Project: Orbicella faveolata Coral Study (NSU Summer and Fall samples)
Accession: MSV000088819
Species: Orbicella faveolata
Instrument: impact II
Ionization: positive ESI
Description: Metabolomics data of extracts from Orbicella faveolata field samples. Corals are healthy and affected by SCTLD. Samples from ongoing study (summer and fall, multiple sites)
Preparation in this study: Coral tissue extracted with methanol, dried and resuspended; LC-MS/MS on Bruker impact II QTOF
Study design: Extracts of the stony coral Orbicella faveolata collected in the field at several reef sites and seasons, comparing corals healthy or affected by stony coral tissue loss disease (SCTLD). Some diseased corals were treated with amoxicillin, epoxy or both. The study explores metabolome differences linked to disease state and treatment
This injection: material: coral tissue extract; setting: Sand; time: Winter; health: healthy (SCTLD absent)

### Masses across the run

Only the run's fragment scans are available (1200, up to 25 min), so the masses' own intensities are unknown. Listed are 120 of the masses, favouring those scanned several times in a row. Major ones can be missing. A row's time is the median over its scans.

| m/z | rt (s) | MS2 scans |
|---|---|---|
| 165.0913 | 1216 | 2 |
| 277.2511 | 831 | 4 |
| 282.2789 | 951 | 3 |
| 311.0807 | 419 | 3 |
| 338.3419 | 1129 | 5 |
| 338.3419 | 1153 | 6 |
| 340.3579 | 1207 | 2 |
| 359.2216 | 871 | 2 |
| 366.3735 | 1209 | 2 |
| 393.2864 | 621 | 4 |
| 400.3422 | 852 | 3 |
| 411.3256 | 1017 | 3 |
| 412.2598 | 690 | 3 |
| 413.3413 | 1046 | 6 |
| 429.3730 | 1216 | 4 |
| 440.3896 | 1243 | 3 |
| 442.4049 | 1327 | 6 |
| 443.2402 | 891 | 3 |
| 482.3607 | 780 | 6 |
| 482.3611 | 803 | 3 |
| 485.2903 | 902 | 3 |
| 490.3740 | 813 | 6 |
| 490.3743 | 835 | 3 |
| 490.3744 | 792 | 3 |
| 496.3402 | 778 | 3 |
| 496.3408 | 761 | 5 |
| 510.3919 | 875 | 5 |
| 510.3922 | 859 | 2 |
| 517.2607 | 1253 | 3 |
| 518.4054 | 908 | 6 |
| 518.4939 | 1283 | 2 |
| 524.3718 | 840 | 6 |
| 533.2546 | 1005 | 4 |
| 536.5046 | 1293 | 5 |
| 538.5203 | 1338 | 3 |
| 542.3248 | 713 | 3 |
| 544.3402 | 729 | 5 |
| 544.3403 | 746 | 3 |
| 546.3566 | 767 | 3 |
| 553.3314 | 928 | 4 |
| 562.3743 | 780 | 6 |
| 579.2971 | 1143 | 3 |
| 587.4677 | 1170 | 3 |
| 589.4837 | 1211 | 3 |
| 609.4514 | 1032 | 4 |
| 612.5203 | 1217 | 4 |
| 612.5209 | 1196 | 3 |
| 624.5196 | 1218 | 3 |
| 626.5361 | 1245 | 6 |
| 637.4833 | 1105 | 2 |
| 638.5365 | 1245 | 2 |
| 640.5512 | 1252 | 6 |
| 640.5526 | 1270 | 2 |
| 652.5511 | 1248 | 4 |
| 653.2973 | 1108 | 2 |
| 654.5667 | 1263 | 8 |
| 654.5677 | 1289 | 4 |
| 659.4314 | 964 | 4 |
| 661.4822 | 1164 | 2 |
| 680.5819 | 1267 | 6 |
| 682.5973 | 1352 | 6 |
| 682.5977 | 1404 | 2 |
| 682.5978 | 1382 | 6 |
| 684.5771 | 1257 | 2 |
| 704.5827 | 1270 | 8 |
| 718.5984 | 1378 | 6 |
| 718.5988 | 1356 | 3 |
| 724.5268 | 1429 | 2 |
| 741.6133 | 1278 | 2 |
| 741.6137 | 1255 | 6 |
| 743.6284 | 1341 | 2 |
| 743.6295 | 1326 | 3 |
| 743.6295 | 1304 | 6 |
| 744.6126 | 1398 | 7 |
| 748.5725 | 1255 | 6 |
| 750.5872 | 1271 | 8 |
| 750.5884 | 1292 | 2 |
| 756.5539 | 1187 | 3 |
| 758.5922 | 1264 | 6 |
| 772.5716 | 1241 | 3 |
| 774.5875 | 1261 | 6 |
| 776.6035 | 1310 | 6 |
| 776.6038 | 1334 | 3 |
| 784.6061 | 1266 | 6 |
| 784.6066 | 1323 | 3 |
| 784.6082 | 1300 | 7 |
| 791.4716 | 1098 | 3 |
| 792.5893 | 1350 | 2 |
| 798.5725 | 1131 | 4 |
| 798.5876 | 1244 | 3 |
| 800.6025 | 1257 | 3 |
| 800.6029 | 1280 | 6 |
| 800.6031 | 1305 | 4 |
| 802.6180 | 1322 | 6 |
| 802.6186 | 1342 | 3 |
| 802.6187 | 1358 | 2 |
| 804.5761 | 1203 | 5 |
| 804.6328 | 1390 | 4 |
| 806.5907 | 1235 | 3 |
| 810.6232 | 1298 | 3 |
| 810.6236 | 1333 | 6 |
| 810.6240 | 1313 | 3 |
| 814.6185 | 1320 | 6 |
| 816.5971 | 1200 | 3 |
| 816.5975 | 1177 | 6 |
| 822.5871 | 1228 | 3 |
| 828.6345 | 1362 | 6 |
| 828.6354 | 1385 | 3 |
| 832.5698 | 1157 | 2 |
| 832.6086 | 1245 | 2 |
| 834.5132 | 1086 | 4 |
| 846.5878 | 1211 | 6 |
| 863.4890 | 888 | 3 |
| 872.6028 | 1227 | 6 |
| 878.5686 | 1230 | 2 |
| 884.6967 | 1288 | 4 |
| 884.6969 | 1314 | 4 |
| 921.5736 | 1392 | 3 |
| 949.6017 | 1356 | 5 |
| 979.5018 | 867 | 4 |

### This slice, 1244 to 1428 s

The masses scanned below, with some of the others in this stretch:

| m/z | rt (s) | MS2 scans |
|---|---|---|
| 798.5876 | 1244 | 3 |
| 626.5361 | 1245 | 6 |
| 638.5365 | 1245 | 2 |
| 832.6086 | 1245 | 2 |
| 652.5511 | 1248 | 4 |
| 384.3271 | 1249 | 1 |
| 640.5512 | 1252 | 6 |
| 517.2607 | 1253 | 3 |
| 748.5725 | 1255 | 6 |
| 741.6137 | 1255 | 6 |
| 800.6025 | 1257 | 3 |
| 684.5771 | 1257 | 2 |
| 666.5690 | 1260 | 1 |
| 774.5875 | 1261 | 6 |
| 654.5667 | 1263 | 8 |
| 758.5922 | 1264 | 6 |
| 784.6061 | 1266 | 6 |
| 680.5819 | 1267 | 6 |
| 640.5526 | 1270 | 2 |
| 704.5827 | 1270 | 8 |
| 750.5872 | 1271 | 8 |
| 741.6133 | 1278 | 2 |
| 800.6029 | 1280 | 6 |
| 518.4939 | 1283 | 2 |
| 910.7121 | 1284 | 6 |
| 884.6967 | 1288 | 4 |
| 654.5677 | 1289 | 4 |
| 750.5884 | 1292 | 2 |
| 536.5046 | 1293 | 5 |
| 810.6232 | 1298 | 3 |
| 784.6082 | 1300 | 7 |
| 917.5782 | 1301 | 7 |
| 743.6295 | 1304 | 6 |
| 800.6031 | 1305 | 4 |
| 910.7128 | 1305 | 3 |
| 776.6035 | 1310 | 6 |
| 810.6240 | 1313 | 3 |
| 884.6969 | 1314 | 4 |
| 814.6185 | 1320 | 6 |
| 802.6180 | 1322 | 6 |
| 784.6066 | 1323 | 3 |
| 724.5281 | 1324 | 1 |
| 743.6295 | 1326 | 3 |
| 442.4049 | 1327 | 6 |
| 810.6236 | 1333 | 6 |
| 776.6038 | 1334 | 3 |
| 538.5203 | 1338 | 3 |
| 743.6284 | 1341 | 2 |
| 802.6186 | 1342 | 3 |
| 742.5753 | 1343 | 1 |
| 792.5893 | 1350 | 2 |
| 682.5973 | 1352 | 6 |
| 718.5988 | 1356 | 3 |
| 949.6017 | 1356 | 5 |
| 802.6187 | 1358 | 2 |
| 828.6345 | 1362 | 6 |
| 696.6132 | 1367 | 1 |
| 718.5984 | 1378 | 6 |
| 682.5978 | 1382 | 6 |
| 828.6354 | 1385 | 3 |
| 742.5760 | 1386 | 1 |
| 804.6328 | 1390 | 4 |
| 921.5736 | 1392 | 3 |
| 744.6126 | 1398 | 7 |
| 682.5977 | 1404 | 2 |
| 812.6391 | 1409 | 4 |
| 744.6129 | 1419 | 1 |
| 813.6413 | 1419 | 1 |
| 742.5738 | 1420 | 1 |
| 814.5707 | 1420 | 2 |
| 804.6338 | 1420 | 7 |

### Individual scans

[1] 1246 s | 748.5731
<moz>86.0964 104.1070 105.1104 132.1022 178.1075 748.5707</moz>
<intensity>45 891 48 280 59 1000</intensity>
Ion formula probably C44H78NO8+.
Peak formulas, by exact mass: 748.5707 C44H78NO8+ precursor; 178.1075 C7H16NO4+; 132.1022 C6H14NO2+; 104.1070 C5H14NO+; 86.0964 C5H12N+

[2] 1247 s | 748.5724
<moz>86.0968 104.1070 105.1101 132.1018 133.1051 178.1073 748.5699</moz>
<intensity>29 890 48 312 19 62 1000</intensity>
Ion formula probably C44H78NO8+.
Peak formulas, by exact mass: 748.5699 C44H78NO8+ precursor; 178.1073 C7H16NO4+; 132.1018 C6H14NO2+; 104.1070 C5H14NO+

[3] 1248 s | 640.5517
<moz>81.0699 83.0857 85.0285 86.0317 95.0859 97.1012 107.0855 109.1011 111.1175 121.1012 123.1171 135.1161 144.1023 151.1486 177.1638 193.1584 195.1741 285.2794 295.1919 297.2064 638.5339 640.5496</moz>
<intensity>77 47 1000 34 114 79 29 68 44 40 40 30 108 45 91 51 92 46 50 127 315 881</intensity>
Formula only (level 4): ion C38H74NO6+; adduct uncertain.
Peak formulas, by exact mass: 640.5496 C38H74NO6+ precursor; 297.2064 C17H29O4+; 295.1919 C17H27O4+; 285.2794 C18H37O2+; 195.1741 C13H23O+; 193.1584 C13H21O+; 177.1638 C13H21+; 151.1486 C11H19+; 111.1175 C8H15+; 109.1011 C8H13+; 97.1012 C7H13+; 95.0859 C7H11+; 85.0285 C4H5O2+; 83.0857 C6H11+; 81.0699 C6H9+

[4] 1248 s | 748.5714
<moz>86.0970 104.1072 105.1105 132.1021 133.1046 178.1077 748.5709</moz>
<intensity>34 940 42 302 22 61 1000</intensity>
Ion formula probably C44H78NO8+.
Peak formulas, by exact mass: 748.5709 C44H78NO8+ precursor; 178.1077 C7H16NO4+; 132.1021 C6H14NO2+; 104.1072 C5H14NO+

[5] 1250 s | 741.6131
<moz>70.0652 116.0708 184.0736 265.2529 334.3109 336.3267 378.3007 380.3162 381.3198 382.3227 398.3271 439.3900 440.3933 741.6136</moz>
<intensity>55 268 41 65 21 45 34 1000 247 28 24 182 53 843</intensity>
Fragments with one fitting formula: 116.0708 C5H10NO2+, 70.0652 C4H8N+.

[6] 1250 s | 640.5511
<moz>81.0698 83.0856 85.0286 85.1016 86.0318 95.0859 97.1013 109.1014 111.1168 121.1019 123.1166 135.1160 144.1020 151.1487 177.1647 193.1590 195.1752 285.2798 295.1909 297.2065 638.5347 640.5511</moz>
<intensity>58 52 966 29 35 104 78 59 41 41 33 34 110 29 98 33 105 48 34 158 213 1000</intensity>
Formula only (level 4): ion C38H74NO6+; adduct uncertain.
Peak formulas, by exact mass: 640.5511 C38H74NO6+ precursor; 297.2065 C17H29O4+; 285.2798 C18H37O2+; 195.1752 C13H23O+; 177.1647 C13H21+; 121.1019 C9H13+; 111.1168 C8H15+; 109.1014 C8H13+; 97.1013 C7H13+; 95.0859 C7H11+; 85.0286 C4H5O2+; 83.0856 C6H11+; 81.0698 C6H9+

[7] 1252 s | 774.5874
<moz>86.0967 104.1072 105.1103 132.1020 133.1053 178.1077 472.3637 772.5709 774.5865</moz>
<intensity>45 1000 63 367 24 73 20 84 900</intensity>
Ion formula probably C46H80NO8+.
Peak formulas, by exact mass: 774.5865 C46H80NO8+ precursor; 178.1077 C7H16NO4+; 132.1020 C6H14NO2+; 104.1072 C5H14NO+; 86.0967 C5H12N+

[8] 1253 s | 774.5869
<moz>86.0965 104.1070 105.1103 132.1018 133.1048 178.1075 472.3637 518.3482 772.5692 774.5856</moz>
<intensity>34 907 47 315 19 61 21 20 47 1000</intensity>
Ion formula probably C46H80NO8+.
Peak formulas, by exact mass: 774.5856 C46H80NO8+ precursor; 178.1075 C7H16NO4+; 132.1018 C6H14NO2+; 104.1070 C5H14NO+

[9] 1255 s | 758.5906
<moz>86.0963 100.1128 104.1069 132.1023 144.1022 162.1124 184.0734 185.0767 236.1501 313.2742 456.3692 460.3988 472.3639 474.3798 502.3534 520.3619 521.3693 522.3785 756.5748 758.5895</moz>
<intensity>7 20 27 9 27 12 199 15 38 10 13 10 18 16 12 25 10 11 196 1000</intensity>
Lipid: DGTS 36:5 (C46H79NO7, [M+H]+). Sum composition; the individual chains are not resolved.
Peak formulas, by exact mass: 758.5895 C46H80NO7+ precursor; 522.3785 C30H52NO6+; 520.3619 C30H50NO6+; 502.3534 C30H48NO5+; 474.3798 C26H52NO6+; 472.3639 C26H50NO6+; 460.3988 C26H54NO5+; 456.3692 C26H50NO5+; 313.2742 C19H37O3+; 236.1501 C10H22NO5+; 162.1124 C7H16NO3+; 144.1022 C7H14NO2+; 132.1023 C6H14NO2+; 100.1128 C6H14N+

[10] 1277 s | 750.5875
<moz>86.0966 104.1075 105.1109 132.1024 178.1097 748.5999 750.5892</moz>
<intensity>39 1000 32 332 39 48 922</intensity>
C44H80NO8+; most likely C44H79NO8 as [M+H]+. No structure assigned. Confidence 0.82.
Peak formulas, by exact mass: 750.5892 C44H80NO8+ precursor; 132.1024 C6H14NO2+; 104.1075 C5H14NO+

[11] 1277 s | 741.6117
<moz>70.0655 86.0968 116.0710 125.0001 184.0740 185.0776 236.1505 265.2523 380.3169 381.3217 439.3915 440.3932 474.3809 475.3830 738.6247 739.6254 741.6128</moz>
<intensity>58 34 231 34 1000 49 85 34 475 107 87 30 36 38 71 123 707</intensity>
Fragments with one fitting formula: 116.0710 C5H10NO2+, 70.0655 C4H8N+.

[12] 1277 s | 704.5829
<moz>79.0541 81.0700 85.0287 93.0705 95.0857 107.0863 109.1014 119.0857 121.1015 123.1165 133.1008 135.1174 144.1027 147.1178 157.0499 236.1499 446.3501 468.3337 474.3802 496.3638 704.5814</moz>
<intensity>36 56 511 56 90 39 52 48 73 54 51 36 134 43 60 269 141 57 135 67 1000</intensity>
Candidate ion formulas, none certain: C43H78NO6+ 0.89. If C43H78NO6+: assigned product ions: 496.3638 C28H50NO6+, 474.3802 C26H52NO6+, 468.3337 C26H46NO6+, 236.1499 C10H22NO5+, 157.0499 C7H9O4+, 147.1178 C11H15+, 135.1174 C10H15+, 133.1008 C10H13+, 123.1165 C9H15+, 121.1015 C9H13+, 119.0857 C9H11+, 109.1014 C8H13+, 107.0863 C8H11+, 95.0857 C7H11+, 93.0705 C7H9+, 85.0287 C4H5O2+, 81.0700 C6H9+, 79.0541 C6H7+.

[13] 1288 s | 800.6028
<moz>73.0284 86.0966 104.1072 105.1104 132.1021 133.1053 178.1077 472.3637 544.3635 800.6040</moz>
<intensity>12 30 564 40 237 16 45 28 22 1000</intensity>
Ion formula probably C48H82NO8+.
Peak formulas, by exact mass: 800.6040 C48H82NO8+ precursor; 472.3637 C26H50NO6+; 178.1077 C7H16NO4+; 132.1021 C6H14NO2+; 104.1072 C5H14NO+; 86.0966 C5H12N+

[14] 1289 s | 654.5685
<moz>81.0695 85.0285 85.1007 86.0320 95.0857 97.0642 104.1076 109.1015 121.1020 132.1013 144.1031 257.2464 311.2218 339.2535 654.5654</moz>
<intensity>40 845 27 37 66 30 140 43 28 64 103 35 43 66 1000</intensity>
Candidate ion formulas, none certain: C39H76NO6+ 0.67. If C39H76NO6+: peaks explained: 339.2535 C20H35O4+, 311.2218 C18H31O4+, 257.2464 C16H33O2+, 109.1015 C8H13+, 95.0857 C7H11+, 85.0285 C4H5O2+, 81.0695 C6H9+.

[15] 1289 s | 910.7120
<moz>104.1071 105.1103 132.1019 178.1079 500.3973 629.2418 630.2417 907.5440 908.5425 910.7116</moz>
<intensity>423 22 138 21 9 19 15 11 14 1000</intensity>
Ion formula probably C56H96NO8+.
Peak formulas, by exact mass: 910.7116 C56H96NO8+ precursor; 178.1079 C7H16NO4+; 132.1019 C6H14NO2+; 104.1071 C5H14NO+

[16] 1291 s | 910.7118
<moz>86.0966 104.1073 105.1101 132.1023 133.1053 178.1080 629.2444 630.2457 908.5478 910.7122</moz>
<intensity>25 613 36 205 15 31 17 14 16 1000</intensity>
Ion formula probably C56H96NO8+.
Peak formulas, by exact mass: 910.7122 C56H96NO8+ precursor; 178.1080 C7H16NO4+; 132.1023 C6H14NO2+; 104.1073 C5H14NO+; 86.0966 C5H12N+

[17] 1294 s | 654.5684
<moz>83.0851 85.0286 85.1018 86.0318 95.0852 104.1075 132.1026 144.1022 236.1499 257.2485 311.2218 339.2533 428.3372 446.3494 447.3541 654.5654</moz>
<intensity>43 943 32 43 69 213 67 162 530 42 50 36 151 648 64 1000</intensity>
Ion formula probably C39H76NO6+. Confidence 0.62.
Peak formulas, by exact mass: 654.5654 C39H76NO6+ precursor; 446.3494 C24H48NO6+; 428.3372 C24H46NO5+; 311.2218 C18H31O4+; 257.2485 C16H33O2+; 236.1499 C10H22NO5+; 144.1022 C7H14NO2+; 132.1026 C6H14NO2+; 104.1075 C5H14NO+; 95.0852 C7H11+; 85.0286 C4H5O2+; 83.0851 C6H11+

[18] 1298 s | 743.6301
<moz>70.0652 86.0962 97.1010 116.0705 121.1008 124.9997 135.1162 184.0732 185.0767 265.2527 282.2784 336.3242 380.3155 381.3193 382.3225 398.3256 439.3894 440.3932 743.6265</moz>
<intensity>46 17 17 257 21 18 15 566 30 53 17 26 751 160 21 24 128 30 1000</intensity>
Fragments with one fitting formula: 116.0705 C5H10NO2+, 70.0652 C4H8N+.

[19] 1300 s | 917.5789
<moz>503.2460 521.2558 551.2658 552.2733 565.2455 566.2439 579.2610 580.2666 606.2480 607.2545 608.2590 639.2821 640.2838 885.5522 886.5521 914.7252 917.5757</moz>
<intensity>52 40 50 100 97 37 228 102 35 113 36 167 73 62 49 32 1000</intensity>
C56H77N4O7+; most likely C56H76N4O7 as [M+H]+. No structure assigned. Confidence 0.74. Class: Tetrapyrroles and derivatives. This scan alone may not settle the call.
Ranked candidates for C56H76N4O7 [M+H]+: 0.29 C=Cc1c(C)c2cc3nc(c4c5nc(cc6[nH]c(cc1[nH]2)c(C)c6CC)C(C)=C5C(=O)OC4(OC)C(=O)OC)C(CCC(=O)OCC=C(C)CCCC(C)CCCC(C)CCCC(C)C)C3C; 0.20 C=Cc1c2[nH]c(c1C)C=C1N=C(C(=C(O)C(=O)OC)C3=NC(=CC4=NC(=C2)C(C)=C4CC)C(C)=C3C(=O)OC)C(CCC(=O)OCC=C(C)CCCC(C)CCCC(C)CCCC(C)C)C1C; 0.51 not listed
Peak formulas, by exact mass: 917.5757 C56H77N4O7+ precursor; 885.5522 C55H73N4O6+; 639.2821 C36H39N4O7+; 607.2545 C35H35N4O6+; 606.2480 C37H36NO7+; 579.2610 C34H35N4O5+; 566.2439 C34H34N2O6+•; 565.2455 C33H33N4O5+; 552.2733 C35H38NO5+; 551.2658 C33H35N4O4+

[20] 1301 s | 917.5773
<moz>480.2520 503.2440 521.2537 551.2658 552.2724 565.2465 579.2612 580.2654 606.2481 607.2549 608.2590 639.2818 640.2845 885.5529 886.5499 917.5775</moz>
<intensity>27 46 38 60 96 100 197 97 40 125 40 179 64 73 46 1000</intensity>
Tentatively C=Cc1c(C)c2cc3nc(c4c5nc(cc6[nH]c(cc1[nH]2)c(C)c6CC)C(C)=C5C(=O)OC4(OC)C(=O)OC)C(CCC(=O)OCC=C(C)CCCC(C)CCCC(C)CCCC(C)C)C3C or a related isomer (C56H76N4O7, [M+H]+). Confidence 0.50.
Peak formulas, by exact mass: 917.5775 C56H77N4O7+ precursor; 885.5529 C55H73N4O6+; 639.2818 C36H39N4O7+; 607.2549 C35H35N4O6+; 606.2481 C37H36NO7+; 579.2612 C34H35N4O5+; 565.2465 C33H33N4O5+; 551.2658 C33H35N4O4+; 480.2520 C32H34NO3+

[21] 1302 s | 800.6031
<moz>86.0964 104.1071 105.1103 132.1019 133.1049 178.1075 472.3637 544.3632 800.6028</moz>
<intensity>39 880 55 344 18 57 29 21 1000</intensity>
Ion formula probably C48H82NO8+.
Peak formulas, by exact mass: 800.6028 C48H82NO8+ precursor; 178.1075 C7H16NO4+; 132.1019 C6H14NO2+; 104.1071 C5H14NO+; 86.0964 C5H12N+

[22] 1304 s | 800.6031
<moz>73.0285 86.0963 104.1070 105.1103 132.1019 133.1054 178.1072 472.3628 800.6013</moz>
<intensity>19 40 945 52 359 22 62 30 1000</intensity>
Ion formula probably C48H82NO8+.
Peak formulas, by exact mass: 800.6013 C48H82NO8+ precursor; 178.1072 C7H16NO4+; 132.1019 C6H14NO2+; 104.1070 C5H14NO+; 86.0963 C5H12N+

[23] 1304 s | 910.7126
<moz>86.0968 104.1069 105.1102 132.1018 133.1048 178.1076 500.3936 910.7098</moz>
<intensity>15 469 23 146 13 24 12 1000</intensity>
Ion formula probably C56H96NO8+.
Peak formulas, by exact mass: 910.7098 C56H96NO8+ precursor; 178.1076 C7H16NO4+; 132.1018 C6H14NO2+; 104.1069 C5H14NO+

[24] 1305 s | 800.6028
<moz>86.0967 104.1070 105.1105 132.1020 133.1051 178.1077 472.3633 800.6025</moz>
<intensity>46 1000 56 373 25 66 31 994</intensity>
Ion formula probably C48H82NO8+.
Peak formulas, by exact mass: 800.6025 C48H82NO8+ precursor; 178.1077 C7H16NO4+; 132.1020 C6H14NO2+; 104.1070 C5H14NO+; 86.0967 C5H12N+

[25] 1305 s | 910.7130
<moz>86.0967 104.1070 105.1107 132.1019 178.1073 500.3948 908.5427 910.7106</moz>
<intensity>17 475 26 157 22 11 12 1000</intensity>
Ion formula probably C56H96NO8+.
Peak formulas, by exact mass: 910.7106 C56H96NO8+ precursor; 178.1073 C7H16NO4+; 132.1019 C6H14NO2+; 104.1070 C5H14NO+

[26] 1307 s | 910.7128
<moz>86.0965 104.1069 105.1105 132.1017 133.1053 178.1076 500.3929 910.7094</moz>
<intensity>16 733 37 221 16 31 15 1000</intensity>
Ion formula probably C56H96NO8+.
Peak formulas, by exact mass: 910.7094 C56H96NO8+ precursor; 178.1076 C7H16NO4+; 132.1017 C6H14NO2+; 104.1069 C5H14NO+

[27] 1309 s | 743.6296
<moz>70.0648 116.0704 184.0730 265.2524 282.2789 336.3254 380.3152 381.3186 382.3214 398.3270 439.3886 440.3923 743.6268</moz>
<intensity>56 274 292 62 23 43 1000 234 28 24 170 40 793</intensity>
Fragments with one fitting formula: 116.0704 C5H10NO2+, 70.0648 C4H8N+.

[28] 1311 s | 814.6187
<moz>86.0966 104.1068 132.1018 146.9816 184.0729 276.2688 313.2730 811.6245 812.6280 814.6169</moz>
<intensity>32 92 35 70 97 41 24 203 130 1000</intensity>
Fragments with one fitting formula: 104.1068 C5H14NO+, 86.0966 C5H12N+. Often a marker: 104.1068 (choline); isomers are possible.

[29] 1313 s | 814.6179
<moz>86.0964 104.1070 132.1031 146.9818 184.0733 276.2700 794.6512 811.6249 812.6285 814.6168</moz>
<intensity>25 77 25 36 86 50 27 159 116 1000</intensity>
Fragments with one fitting formula: 104.1070 C5H14NO+, 86.0964 C5H12N+. Often a marker: 104.1070 (choline); isomers are possible.

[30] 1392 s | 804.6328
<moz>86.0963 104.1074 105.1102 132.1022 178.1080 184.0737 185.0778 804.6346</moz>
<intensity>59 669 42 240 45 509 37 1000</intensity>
Fragments with one fitting formula: 132.1022 C6H14NO2+, 104.1074 C5H14NO+, 86.0963 C5H12N+. Often a marker: 104.1074 (choline); isomers are possible.

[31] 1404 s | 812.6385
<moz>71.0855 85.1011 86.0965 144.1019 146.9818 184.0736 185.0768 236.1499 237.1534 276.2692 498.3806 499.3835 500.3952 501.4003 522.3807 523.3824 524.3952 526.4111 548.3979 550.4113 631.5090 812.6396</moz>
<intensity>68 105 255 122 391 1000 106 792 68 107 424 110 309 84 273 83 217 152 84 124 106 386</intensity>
DGTS 40:6, C50H85NO7, [M+H]+; DGTS or DGTA betaine lipid by its class-specific fragments.
Peak formulas, by exact mass: 812.6396 C50H86NO7+ precursor; 550.4113 C32H56NO6+; 526.4111 C30H56NO6+; 524.3952 C30H54NO6+; 522.3807 C30H52NO6+; 500.3952 C28H54NO6+; 498.3806 C28H52NO6+; 276.2692 C19H34N+; 236.1499 C10H22NO5+; 144.1019 C7H14NO2+; 85.1011 C6H13+; 71.0855 C5H11+

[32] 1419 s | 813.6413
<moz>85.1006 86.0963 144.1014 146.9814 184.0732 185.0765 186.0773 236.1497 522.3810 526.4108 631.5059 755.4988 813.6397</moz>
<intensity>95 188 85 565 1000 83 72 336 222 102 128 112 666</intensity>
Fragments with one fitting formula: 86.0963 C5H12N+, 85.1006 C6H13+.

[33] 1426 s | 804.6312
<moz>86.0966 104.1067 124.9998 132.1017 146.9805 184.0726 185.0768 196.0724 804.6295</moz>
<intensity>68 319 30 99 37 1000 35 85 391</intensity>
Fragments with one fitting formula: 104.1067 C5H14NO+, 86.0966 C5H12N+. Often a marker: 104.1067 (choline); isomers are possible.

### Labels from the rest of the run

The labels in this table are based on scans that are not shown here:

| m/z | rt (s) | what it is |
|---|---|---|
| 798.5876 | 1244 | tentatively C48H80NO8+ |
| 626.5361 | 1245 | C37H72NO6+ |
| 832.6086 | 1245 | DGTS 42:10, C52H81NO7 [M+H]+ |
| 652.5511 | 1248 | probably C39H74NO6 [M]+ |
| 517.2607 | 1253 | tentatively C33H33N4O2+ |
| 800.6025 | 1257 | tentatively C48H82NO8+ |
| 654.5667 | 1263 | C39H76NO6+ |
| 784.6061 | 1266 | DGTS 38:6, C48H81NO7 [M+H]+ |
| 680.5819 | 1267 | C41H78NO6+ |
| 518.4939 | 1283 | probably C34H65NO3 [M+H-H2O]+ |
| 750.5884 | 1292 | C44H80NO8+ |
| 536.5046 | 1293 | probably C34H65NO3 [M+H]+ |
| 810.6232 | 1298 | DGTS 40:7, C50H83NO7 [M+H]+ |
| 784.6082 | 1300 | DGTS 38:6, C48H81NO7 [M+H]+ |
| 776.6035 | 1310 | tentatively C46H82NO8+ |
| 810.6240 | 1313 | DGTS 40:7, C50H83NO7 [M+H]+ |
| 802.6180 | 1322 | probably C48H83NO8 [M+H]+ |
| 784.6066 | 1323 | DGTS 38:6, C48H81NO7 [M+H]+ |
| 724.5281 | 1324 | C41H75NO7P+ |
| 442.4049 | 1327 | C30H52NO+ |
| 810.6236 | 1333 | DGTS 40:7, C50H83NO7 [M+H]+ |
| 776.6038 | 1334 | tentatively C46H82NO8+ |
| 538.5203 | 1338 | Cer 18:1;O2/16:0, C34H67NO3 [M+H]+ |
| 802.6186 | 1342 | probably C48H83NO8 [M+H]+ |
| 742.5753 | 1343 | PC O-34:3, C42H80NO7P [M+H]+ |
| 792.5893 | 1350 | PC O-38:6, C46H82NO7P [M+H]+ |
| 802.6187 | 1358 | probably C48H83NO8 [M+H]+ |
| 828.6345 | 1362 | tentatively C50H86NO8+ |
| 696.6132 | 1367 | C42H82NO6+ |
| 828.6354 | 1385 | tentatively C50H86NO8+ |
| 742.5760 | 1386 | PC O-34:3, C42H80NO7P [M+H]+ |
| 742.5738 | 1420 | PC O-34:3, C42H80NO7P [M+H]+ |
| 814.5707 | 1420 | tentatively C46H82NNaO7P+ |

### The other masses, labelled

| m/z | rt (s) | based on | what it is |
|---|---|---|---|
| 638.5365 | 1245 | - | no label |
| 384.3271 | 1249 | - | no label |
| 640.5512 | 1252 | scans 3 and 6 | C38H74NO6+ |
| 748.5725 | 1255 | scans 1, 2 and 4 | tentatively C44H78NO8+ |
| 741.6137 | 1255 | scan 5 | no label |
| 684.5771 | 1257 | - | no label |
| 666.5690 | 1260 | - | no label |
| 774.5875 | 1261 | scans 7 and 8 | tentatively C46H80NO8+ |
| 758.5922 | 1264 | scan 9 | DGTS 36:5, C46H79NO7 [M+H]+ |
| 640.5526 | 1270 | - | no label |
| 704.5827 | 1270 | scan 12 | no label |
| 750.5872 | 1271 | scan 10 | probably C44H79NO8 [M+H]+ |
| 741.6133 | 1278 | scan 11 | no label |
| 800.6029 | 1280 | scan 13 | tentatively C48H82NO8+ |
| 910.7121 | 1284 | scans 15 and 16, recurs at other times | tentatively C56H96NO8+ (perhaps background, or a peak's tail) |
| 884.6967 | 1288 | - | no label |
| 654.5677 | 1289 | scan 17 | tentatively C39H76NO6+ |
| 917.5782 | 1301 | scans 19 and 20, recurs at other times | tentatively C=Cc1c(C)c2cc3nc(c4c5nc(cc6[nH]c(cc1[nH]2)c(C)c6CC)C(C)=C5C(=O)OC4(OC)C(=O)OC)C(CCC(=O)OCC=C(C)CCCC(C)CCCC(C)CCCC(C)C)C3C or an isomer, C56H76N4O7 [M+H]+ (perhaps background, or a peak's tail) |
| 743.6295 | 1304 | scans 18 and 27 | no label |
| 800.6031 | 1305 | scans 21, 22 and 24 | tentatively C48H82NO8+ |
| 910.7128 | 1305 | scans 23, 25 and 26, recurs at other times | tentatively C56H96NO8+ (perhaps background, or a peak's tail) |
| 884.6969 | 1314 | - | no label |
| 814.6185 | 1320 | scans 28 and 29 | no label |
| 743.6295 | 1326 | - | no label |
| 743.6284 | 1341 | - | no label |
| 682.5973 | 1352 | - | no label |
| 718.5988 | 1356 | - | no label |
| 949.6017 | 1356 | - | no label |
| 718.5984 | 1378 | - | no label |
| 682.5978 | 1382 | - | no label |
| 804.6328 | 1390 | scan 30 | no label |
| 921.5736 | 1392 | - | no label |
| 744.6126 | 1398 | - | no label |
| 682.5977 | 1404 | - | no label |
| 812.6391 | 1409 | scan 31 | DGTS 40:6, C50H85NO7 [M+H]+ |
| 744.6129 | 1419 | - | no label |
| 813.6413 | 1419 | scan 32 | no label |
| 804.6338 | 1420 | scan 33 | no label |